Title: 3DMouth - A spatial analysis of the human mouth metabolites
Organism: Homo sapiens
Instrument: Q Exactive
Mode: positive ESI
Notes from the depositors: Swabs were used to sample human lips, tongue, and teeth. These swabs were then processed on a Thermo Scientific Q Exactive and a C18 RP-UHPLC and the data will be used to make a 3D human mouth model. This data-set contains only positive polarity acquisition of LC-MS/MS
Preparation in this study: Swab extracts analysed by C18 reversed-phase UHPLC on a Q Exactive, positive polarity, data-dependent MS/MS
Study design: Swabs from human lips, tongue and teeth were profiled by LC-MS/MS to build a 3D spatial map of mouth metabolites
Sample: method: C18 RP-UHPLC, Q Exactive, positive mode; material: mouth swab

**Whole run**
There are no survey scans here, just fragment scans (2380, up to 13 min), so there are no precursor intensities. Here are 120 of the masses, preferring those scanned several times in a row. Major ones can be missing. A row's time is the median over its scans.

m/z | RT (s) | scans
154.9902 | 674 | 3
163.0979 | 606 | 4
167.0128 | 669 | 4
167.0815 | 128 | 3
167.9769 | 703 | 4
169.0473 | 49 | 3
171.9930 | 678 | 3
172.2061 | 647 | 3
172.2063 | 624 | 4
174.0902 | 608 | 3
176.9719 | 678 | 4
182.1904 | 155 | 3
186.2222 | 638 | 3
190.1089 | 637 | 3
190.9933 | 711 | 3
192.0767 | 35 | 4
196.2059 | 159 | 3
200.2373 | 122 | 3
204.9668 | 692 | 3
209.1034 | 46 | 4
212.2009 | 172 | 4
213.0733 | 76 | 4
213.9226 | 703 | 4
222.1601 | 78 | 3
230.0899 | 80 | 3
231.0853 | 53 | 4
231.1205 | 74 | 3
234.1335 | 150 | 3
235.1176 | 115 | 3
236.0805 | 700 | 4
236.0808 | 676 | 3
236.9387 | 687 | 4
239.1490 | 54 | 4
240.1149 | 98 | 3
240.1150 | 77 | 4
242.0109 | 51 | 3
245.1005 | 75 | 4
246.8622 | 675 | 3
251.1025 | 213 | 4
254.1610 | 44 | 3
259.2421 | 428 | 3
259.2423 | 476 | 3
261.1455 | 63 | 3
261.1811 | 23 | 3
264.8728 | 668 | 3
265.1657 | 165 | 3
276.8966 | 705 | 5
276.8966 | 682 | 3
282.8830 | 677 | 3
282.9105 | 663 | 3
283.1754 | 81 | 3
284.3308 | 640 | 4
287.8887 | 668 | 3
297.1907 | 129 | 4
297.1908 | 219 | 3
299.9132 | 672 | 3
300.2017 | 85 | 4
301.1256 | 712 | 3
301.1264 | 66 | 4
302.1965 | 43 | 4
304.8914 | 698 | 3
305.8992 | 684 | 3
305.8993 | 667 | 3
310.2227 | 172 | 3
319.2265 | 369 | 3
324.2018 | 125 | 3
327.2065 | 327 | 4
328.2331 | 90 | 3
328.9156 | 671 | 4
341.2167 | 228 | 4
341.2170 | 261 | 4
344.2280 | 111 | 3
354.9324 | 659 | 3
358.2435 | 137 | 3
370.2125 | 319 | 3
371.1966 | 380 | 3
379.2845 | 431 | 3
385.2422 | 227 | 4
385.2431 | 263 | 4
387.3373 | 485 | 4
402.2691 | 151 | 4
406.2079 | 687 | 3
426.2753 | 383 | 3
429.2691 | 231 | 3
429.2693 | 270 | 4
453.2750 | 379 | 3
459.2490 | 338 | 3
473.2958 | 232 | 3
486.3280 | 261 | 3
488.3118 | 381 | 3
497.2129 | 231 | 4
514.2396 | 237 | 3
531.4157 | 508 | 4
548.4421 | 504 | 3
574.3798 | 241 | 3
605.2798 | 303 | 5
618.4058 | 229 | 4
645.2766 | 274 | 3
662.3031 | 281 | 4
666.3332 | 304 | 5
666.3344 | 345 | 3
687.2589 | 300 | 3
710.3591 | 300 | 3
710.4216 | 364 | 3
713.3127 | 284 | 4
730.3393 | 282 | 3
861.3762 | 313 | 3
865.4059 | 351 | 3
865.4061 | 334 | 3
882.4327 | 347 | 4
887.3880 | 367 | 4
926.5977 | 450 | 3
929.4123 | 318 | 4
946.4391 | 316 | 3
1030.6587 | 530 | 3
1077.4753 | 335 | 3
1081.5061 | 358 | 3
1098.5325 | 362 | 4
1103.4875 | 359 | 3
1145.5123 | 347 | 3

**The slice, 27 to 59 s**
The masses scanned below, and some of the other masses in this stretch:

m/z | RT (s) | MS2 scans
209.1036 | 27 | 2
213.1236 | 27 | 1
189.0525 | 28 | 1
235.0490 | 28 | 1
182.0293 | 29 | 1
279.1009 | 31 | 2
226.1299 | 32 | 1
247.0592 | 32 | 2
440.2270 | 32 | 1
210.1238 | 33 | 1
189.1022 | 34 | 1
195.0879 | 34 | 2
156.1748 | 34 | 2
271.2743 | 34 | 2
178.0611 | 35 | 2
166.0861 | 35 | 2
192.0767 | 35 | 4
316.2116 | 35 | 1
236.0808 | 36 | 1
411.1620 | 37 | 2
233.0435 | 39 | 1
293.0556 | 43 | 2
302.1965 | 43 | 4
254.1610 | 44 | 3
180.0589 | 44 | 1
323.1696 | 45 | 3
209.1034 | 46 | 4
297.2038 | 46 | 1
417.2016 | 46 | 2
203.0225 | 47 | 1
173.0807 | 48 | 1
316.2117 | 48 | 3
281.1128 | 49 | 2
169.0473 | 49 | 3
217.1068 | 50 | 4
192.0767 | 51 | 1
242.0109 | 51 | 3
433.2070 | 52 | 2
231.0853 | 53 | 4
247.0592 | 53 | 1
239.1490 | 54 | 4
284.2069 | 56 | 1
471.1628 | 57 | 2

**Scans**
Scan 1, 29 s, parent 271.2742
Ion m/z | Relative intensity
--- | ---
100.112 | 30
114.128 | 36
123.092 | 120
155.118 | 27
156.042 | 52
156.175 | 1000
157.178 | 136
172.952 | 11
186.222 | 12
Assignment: Ion C16H35N2O+, likely [M+H]+ of C16H34N2O; structure open. (p = 0.86).
Fragment ions:
156.175 C10H22N+ (loss of C6H13NO)

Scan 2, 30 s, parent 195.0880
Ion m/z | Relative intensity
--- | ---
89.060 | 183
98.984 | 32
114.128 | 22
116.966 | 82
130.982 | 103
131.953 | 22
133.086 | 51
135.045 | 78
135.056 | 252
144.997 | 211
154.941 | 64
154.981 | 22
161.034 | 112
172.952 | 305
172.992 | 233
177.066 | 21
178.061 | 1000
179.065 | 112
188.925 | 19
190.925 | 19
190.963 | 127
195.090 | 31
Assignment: Composition C8H11N4O2+; not identified further. (p = 1.00).
Candidates for C8H10N4O2 [M+H]+, with the chance of each:
38% [3-(carbamoylamino)phenyl]urea, NC(=O)Nc1cccc(NC(N)=O)c1
4% 3-(2-carbamoylhydrazinyl)benzamide, NC(=O)NNc1cccc(C(N)=O)c1
58% something else
Fragment ions:
195.090 C8H11N4O2+ (precursor)
178.061 C8H8N3O2+ (loss of NH3)
135.056 C7H7N2O+ (loss of CH4N2O)

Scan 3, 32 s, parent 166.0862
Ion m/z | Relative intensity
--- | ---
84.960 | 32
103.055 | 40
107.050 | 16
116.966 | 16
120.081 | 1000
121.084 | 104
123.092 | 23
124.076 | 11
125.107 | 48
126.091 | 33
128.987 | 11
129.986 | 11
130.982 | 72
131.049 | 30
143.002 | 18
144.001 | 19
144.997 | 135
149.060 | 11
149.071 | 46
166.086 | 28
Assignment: Best structure, with high confidence: Phenylalanine, NC(Cc1ccccc1)C(=O)O (C9H11NO2, [M+H]+). (p = 0.92). Likely class: Carboxylic acids and derivatives.
Candidates for C9H11NO2 [M+H]+, with the chance of each:
92% Phenylalanine, NC(Cc1ccccc1)C(=O)O
8% something else
Fragment ions:
166.086 C9H12NO2+ (precursor)
120.081 C8H10N+ phenylalanine immonium

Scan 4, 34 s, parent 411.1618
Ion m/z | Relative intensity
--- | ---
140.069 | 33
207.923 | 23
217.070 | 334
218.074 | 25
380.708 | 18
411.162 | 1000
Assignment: [M+Na]+ of C18H28O9; best candidate, uncertain: 1,4,7,14,17-pentaoxacyclotricosane-8,13,18,23-tetrone, O=C1CCCCC(=O)OCCOC(=O)CCCCC(=O)OCCOCCO1. (p = 0.58) Likely class: Carboxylic acids and derivatives. Another ion of the same compound would help confirm this.

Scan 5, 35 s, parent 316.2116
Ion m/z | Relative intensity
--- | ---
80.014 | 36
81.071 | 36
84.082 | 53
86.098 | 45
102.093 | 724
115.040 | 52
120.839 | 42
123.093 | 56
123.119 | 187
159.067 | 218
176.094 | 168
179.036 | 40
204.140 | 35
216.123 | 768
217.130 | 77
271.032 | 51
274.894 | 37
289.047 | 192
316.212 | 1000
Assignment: Ion C16H30NO5+, likely [M+H]+ of C16H29NO5; structure open. (p = 0.97).
Candidates for C16H29NO5 [M+H]+, with the chance of each:
37% COC(=O)CCC(=O)OCCN1C(C)(C)CC(O)CC1(C)C
4% C=C(CC(=O)OC)OOCCN1C(C)(C)CC(O)CC1(C)C
3% CC1(C)CC(O)CC(C)(C)N1CCOC(=O)CCCC(=O)O (in silico)
56% something else
Fragment ions:
316.212 C16H30NO5+ (precursor)
216.123 C10H18NO4+ (loss of C6H12O)
204.140 C13H18NO+
159.067 C7H11O4+ (loss of C9H19NO)
123.119 C9H15+ (loss of C7H15NO5)
115.040 C5H7O3+
102.093 C5H12NO+
86.098 C5H12N+
84.082 C5H10N+
81.071 C6H9+
80.014 C4H2NO+

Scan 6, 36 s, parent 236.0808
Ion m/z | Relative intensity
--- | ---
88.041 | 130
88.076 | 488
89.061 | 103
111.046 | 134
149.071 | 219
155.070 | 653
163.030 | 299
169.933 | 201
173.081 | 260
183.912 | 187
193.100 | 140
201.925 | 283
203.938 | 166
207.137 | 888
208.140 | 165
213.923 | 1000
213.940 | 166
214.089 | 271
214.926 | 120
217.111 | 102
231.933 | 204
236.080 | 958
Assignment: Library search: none. No confident formula. Low-mass fragments fit 89.061 C4H9O2+, 88.076 C4H10NO+, 88.041 C3H6NO2+.

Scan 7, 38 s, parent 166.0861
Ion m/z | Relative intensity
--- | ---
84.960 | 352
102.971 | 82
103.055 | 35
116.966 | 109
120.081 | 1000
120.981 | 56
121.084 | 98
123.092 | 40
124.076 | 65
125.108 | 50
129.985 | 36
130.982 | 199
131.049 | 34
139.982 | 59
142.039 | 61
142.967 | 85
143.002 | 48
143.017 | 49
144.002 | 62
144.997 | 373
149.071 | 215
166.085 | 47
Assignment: [M+H]+ of C9H11NO2, probably Phenylalanine, NC(Cc1ccccc1)C(=O)O.

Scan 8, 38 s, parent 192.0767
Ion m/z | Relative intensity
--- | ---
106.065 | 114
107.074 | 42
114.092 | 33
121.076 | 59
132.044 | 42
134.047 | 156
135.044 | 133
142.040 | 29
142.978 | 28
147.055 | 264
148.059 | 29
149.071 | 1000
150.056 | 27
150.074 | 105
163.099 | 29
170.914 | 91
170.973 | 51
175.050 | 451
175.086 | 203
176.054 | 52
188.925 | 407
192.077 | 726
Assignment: Ion C9H10N3O2+, likely [M+H]+ of C9H9N3O2; structure open. (p = 0.91).
Fragment ions:
192.077 C9H10N3O2+ (precursor)
175.050 C9H7N2O2+ (loss of NH3)
149.071 C8H9N2O+ (loss of HNCO)
147.055 C8H7N2O+ (loss of CH3NO)
135.044 C8H7O2+ (loss of CH3N3)
132.044 C8H6NO+ (loss of CH4N2O)
121.076 C7H9N2+ (loss of C2HNO2)
106.065 C7H8N+ (loss of C2H2N2O2)

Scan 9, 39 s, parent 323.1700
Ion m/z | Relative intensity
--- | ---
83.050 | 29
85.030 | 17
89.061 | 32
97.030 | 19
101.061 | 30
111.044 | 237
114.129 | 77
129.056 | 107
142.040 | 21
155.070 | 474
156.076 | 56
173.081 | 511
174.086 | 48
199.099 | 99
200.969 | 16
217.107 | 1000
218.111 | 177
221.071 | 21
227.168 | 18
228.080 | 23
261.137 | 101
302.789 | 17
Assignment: Composition C14H27O8+; not identified further. (p = 0.98). Likely class: Fatty Acyls.
Fragment ions:
217.107 C10H17O5+ (loss of C4H10O3)
173.081 C8H13O4+ (loss of C6H14O4)
129.056 C6H9O3+ (loss of C8H18O5)
111.044 C6H7O2+

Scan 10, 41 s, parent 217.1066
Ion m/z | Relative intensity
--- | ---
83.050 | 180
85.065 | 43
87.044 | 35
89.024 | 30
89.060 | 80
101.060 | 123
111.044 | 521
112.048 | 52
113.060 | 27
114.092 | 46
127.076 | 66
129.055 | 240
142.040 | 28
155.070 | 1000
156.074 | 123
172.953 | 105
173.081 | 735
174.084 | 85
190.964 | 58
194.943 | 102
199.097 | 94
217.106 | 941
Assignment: Composition C10H17O5+; not identified further. (p = 0.99).
Fragment ions:
217.106 C10H17O5+ (precursor)
199.097 C10H15O4+ (loss of H2O)
173.081 C8H13O4+ (loss of C2H4O)
129.055 C6H9O3+ (loss of C4H8O2)
127.076 C7H11O2+ (loss of C3H6O3)
111.044 C6H7O2+ (loss of C4H10O3)
101.060 C5H9O2+ (loss of C5H8O3)
89.060 C4H9O2+ (loss of C6H8O3)
85.065 C5H9O+ (loss of C5H8O4)
83.050 C5H7O+ (loss of C5H10O4)

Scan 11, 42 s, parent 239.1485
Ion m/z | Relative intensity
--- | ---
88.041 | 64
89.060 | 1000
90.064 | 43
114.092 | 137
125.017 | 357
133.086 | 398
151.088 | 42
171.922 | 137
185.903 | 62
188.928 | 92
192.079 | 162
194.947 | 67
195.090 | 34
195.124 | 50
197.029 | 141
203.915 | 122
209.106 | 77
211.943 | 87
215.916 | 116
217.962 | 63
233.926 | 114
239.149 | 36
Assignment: Ion C10H23O6+, likely [M+H]+ of C10H22O6; structure open. (p = 0.82).
Candidates for C10H22O6 [M+H]+, with the chance of each:
41% pentaethylene glycol, OCCOCCOCCOCCOCCO
59% something else
Fragment ions:
239.149 C10H23O6+ (precursor)
195.124 C8H19O5+ (loss of C2H4O)
89.060 C4H9O2+ (loss of C6H14O4)

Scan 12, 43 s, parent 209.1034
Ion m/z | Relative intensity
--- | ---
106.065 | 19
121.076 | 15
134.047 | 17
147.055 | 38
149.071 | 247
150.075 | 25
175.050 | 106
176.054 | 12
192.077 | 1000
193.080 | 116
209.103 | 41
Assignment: Composition C9H13N4O2+; not identified further. (p = 1.00).
Fragment ions:
209.103 C9H13N4O2+ (precursor)
192.077 C9H10N3O2+ (loss of NH3)
149.071 C8H9N2O+ (loss of CH4N2O)

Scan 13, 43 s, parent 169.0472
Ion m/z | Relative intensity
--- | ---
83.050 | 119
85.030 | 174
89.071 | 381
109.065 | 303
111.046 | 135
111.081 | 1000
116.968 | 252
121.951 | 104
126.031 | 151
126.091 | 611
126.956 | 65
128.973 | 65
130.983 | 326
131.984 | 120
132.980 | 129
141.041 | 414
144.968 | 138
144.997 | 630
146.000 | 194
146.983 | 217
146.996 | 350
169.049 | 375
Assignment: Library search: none. No confident formula. Low-mass fragments fit 89.071 C3H9N2O+, 85.030 C4H5O2+.

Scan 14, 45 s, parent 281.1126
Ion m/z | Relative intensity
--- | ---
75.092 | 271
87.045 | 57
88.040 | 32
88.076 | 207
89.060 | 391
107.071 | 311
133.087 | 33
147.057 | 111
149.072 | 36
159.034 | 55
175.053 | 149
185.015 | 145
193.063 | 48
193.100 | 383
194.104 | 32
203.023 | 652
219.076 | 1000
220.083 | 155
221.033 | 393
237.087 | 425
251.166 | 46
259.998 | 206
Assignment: Tentative composition C13H17N2O5+. This scan alone may not settle the call. (p = 0.69).
Candidates for C13H18N2O6 [M+H-H2O]+, with the chance of each:
16% Cc1ccc(NC(=O)OCCO)cc1NC(=O)OCCO
84% something else
Fragment ions:
237.087 C11H13N2O4+ (loss of C2H4O)
219.076 C11H11N2O3+ (loss of C2H6O2)
193.063 C9H9N2O3+ (loss of C4H8O2)
147.057 C8H7N2O+ (loss of C5H10O4)
107.071 C4H11O3+ (loss of C9H6N2O2)
89.060 C4H9O2+ (loss of C9H8N2O3)
88.076 C4H10NO+ (loss of C9H7NO4)
87.045 C4H7O2+ (loss of C9H10N2O3)
75.092 C3H11N2+

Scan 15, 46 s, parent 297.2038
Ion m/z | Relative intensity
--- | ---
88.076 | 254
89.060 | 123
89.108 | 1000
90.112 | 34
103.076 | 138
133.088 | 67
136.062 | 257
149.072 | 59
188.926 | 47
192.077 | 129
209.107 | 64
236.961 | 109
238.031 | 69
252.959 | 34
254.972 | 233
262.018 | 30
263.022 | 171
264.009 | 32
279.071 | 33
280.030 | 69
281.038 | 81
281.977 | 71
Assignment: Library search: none. No confident formula. Low-mass fragments fit 89.108 C4H13N2+, 89.060 C4H9O2+, 88.076 C4H10NO+.

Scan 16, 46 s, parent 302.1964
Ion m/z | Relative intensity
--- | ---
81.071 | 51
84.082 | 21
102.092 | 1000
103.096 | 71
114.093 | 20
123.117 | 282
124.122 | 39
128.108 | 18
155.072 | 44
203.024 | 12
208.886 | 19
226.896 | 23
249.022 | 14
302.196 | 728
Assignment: [M+H]+ of C15H27NO5; best candidate, uncertain: CC1(C)CC(OC(=O)CCC(=O)O)CC(C)(C)N1CCO. (p = 0.66).
Candidates for C15H27NO5 [M+H]+, with the chance of each:
66% CC1(C)CC(OC(=O)CCC(=O)O)CC(C)(C)N1CCO
5% CC1(C)CC(O)CC(C)(C)N1CCOC(=O)CCC(=O)O
4% CCON1C(C)(C)CC(OC(=O)CCC(=O)O)CC1(C)C
3% CC(O)N1C(C)(C)CC(OC(=O)CCC(=O)O)CC1(C)C
22% something else
Fragment ions:
302.196 C15H28NO5+ (precursor)
123.117 C9H15+ (loss of C6H13NO5)
102.092 C5H12NO+
81.071 C6H9+

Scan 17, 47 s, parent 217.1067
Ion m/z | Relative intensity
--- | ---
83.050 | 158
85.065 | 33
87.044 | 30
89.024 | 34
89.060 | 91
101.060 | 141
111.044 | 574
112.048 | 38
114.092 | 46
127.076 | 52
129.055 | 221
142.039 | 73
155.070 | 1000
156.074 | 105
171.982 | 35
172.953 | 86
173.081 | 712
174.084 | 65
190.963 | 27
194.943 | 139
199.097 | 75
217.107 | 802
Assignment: Composition C10H17O5+; not identified further. May be an in-source fragment. (p = 0.99).
Fragment ions:
217.107 C10H17O5+ (precursor)
199.097 C10H15O4+ (loss of H2O)
173.081 C8H13O4+ (loss of C2H4O)
129.055 C6H9O3+ (loss of C4H8O2)
127.076 C7H11O2+ (loss of C3H6O3)
111.044 C6H7O2+ (loss of C4H10O3)
101.060 C5H9O2+ (loss of C5H8O3)
89.060 C4H9O2+ (loss of C6H8O3)
83.050 C5H7O+ (loss of C5H10O4)

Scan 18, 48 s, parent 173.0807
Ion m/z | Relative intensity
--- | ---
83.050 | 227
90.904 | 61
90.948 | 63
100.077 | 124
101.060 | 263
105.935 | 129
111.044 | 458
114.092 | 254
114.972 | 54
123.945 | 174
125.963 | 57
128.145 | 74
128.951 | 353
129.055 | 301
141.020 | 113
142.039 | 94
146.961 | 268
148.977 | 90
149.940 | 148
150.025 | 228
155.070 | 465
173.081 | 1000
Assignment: Composition C8H13O4+; not identified further. May be an in-source fragment.

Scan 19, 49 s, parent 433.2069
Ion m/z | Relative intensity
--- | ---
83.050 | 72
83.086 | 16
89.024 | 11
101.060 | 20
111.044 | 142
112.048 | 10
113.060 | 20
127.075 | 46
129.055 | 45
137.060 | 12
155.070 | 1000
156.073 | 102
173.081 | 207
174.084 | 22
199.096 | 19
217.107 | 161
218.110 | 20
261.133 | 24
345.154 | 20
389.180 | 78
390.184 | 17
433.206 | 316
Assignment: [M+H]+ of C20H32O10; best candidate, uncertain: 1,4,7,14,17,20-hexaoxacyclohexacosane-8,13,21,26-tetrone, O=C1CCCCC(=O)OCCOCCOC(=O)CCCCC(=O)OCCOCCO1. (p = 0.67). Likely class: Carboxylic acids and derivatives.
Candidates for C20H32O10 [M+H]+, with the chance of each:
67% 1,4,7,14,17,20-hexaoxacyclohexacosane-8,13,21,26-tetrone, O=C1CCCCC(=O)OCCOCCOC(=O)CCCCC(=O)OCCOCCO1
33% something else
Fragment ions:
433.206 C20H33O10+ (precursor)
389.180 C18H29O9+ (loss of C2H4O)
217.107 C10H17O5+
173.081 C8H13O4+
129.055 C6H9O3+
127.075 C7H11O2+
111.044 C6H7O2+
83.050 C5H7O+

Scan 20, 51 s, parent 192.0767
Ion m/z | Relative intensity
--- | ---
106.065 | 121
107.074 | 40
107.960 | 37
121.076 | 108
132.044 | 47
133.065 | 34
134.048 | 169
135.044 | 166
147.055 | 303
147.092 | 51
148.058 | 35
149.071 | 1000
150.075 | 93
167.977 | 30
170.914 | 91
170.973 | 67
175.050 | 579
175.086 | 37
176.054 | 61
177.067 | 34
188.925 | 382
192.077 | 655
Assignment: Ion C9H10N3O2+, likely [M+H]+ of C9H9N3O2; structure open. (p = 0.91).
Fragment ions:
192.077 C9H10N3O2+ (precursor)
175.050 C9H7N2O2+ (loss of NH3)
149.071 C8H9N2O+ (loss of HNCO)
147.055 C8H7N2O+ (loss of CH3NO)
135.044 C8H7O2+ (loss of CH3N3)
132.044 C8H6NO+ (loss of CH4N2O)
121.076 C7H9N2+ (loss of C2HNO2)
106.065 C7H8N+ (loss of C2H2N2O2)

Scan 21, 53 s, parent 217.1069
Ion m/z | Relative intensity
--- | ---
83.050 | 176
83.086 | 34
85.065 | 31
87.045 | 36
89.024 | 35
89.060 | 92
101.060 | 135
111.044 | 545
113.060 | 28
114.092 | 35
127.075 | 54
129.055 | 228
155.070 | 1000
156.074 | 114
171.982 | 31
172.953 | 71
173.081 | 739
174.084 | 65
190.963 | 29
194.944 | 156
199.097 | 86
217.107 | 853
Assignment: Composition C10H17O5+; not identified further. May be an in-source fragment. (p = 0.99).
Fragment ions:
217.107 C10H17O5+ (precursor)
199.097 C10H15O4+ (loss of H2O)
173.081 C8H13O4+ (loss of C2H4O)
129.055 C6H9O3+ (loss of C4H8O2)
127.075 C7H11O2+ (loss of C3H6O3)
111.044 C6H7O2+ (loss of C4H10O3)
101.060 C5H9O2+ (loss of C5H8O3)
89.060 C4H9O2+ (loss of C6H8O3)
83.050 C5H7O+ (loss of C5H10O4)

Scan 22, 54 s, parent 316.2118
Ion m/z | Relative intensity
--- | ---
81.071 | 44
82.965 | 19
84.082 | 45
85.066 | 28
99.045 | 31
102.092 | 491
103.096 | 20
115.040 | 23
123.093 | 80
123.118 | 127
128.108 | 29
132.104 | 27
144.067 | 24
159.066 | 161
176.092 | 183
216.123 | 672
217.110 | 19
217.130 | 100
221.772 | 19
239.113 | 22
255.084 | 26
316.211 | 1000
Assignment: Ion C16H30NO5+, likely [M+H]+ of C16H29NO5; structure open. (p = 0.98).
Candidates for C16H29NO5 [M+H]+, with the chance of each:
37% COC(=O)CCC(=O)OCCN1C(C)(C)CC(O)CC1(C)C
4% C=C(CC(=O)OC)OOCCN1C(C)(C)CC(O)CC1(C)C
3% CC1(C)CC(O)CC(C)(C)N1CCOC(=O)CCCC(=O)O (in silico)
56% something else
Fragment ions:
316.211 C16H30NO5+ (precursor)
216.123 C10H18NO4+ (loss of C6H12O)
176.092 C7H14NO4+ (loss of C9H16O)
159.066 C7H11O4+ (loss of C9H19NO)
132.104 C6H14NO2+ (loss of C10H16O3)
128.108 C7H14NO+ (loss of C9H16O4)
123.118 C9H15+ (loss of C7H15NO5)
102.092 C5H12NO+
99.045 C5H7O2+
85.066 C5H9O+
84.082 C5H10N+
81.071 C6H9+

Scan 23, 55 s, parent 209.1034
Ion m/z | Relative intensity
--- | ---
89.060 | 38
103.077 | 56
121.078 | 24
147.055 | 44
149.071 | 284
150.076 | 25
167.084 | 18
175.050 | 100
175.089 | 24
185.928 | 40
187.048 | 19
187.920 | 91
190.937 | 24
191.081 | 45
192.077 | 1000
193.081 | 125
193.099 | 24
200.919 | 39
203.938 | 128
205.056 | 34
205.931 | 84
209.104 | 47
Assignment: Appears at about the same time as scan 20, and together they fit one molecule, C9H9N3O2, as [M+H]+ there and [M+NH4]+ here. So this ion is probably C9H13N4O2+.
Candidates, with the chance of each:
19% [3-(carbamoylamino)-4-methylphenyl]urea, Cc1ccc(NC(N)=O)cc1NC(N)=O as [M+H]+
6% [3-(carbamoylamino)-2-methylphenyl]urea, Cc1c(NC(N)=O)cccc1NC(N)=O as [M+H]+
5% (3-isocyanato-4-methylphenyl)urea, Cc1ccc(NC(N)=O)cc1N=C=O as [M+NH4]+
70% something else
Fragment ions:
209.104 C9H13N4O2+ (precursor)
192.077 C9H10N3O2+ (loss of NH3)
149.071 C8H9N2O+ (loss of CH4N2O)
147.055 C8H7N2O+ (loss of CH6N2O)
103.077 C5H11O2+ (loss of C4H2N4)

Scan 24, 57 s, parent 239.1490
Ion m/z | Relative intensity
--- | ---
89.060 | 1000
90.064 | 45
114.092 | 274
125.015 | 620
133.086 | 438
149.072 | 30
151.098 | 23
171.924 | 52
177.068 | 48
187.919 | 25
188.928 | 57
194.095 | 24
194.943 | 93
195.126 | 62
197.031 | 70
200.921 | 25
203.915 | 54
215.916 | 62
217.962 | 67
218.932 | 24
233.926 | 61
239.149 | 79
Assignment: Composition C10H23O6+; not identified further. (p = 0.99). Likely class: Organooxygen compounds. May be an in-source fragment.
Fragment ions:
239.149 C10H23O6+ (precursor)
89.060 C4H9O2+ (loss of C6H14O4)

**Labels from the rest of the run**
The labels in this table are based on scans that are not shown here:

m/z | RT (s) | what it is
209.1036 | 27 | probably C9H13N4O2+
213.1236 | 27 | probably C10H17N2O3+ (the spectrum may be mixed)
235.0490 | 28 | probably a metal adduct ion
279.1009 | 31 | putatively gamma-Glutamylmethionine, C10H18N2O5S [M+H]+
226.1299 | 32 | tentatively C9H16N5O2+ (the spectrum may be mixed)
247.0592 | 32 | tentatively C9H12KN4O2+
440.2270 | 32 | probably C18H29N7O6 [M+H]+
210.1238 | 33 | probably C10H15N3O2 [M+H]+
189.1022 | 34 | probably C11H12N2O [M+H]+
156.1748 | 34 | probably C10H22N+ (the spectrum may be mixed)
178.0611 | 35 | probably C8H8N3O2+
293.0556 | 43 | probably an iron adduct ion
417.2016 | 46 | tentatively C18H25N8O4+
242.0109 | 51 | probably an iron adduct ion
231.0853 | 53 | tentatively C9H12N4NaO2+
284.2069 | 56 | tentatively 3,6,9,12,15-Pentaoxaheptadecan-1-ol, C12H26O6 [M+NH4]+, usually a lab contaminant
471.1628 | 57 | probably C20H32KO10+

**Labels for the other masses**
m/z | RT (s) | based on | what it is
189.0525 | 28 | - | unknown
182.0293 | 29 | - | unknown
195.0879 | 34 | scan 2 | C8H11N4O2+
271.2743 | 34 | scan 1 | probably C16H34N2O [M+H]+
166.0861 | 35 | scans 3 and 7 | Phenylalanine, C9H11NO2 [M+H]+
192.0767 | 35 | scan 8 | probably C9H9N3O2 [M+H]+
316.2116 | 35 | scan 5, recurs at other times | probably C16H29NO5 [M+H]+ (perhaps background, or a peak's tail)
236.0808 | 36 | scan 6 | unknown
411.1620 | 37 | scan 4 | tentatively 1,4,7,14,17-pentaoxacyclotricosane-8,13,18,23-tetrone, C18H28O9 [M+Na]+, usually a lab contaminant
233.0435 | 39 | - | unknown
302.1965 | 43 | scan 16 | tentatively CC1(C)CC(OC(=O)CCC(=O)O)CC(C)(C)N1CCO, C15H27NO5 [M+H]+, usually a lab contaminant
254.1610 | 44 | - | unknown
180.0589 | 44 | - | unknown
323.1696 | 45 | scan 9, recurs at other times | C14H27O8+ (perhaps background, or a peak's tail)
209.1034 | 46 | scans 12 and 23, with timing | probably [M+NH4]+ of the molecule that gives 192.0767 (C9H9N3O2)
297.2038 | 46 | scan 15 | unknown
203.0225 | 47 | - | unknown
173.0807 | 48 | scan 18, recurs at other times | probably C8H13O4+ (perhaps background, or a peak's tail)
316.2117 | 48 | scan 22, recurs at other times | probably C16H29NO5 [M+H]+ (perhaps background, or a peak's tail)
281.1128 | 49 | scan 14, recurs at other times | tentatively C13H17N2O5+ (perhaps background, or a peak's tail)
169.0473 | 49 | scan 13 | unknown
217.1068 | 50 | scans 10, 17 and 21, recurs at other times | C10H17O5+ (perhaps background, or a peak's tail)
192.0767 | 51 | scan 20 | probably C9H9N3O2 [M+H]+
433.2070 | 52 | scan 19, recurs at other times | tentatively 1,4,7,14,17,20-hexaoxacyclohexacosane-8,13,21,26-tetrone, C20H32O10 [M+H]+, usually a lab contaminant (perhaps background, or a peak's tail)
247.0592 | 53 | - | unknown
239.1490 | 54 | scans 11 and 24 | probably C10H22O6 [M+H]+

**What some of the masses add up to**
- At 51 s, 2 masses probably come from one molecule, C9H9N3O2: 192.0767 [M+H]+ and 209.1034 [M+NH4]+.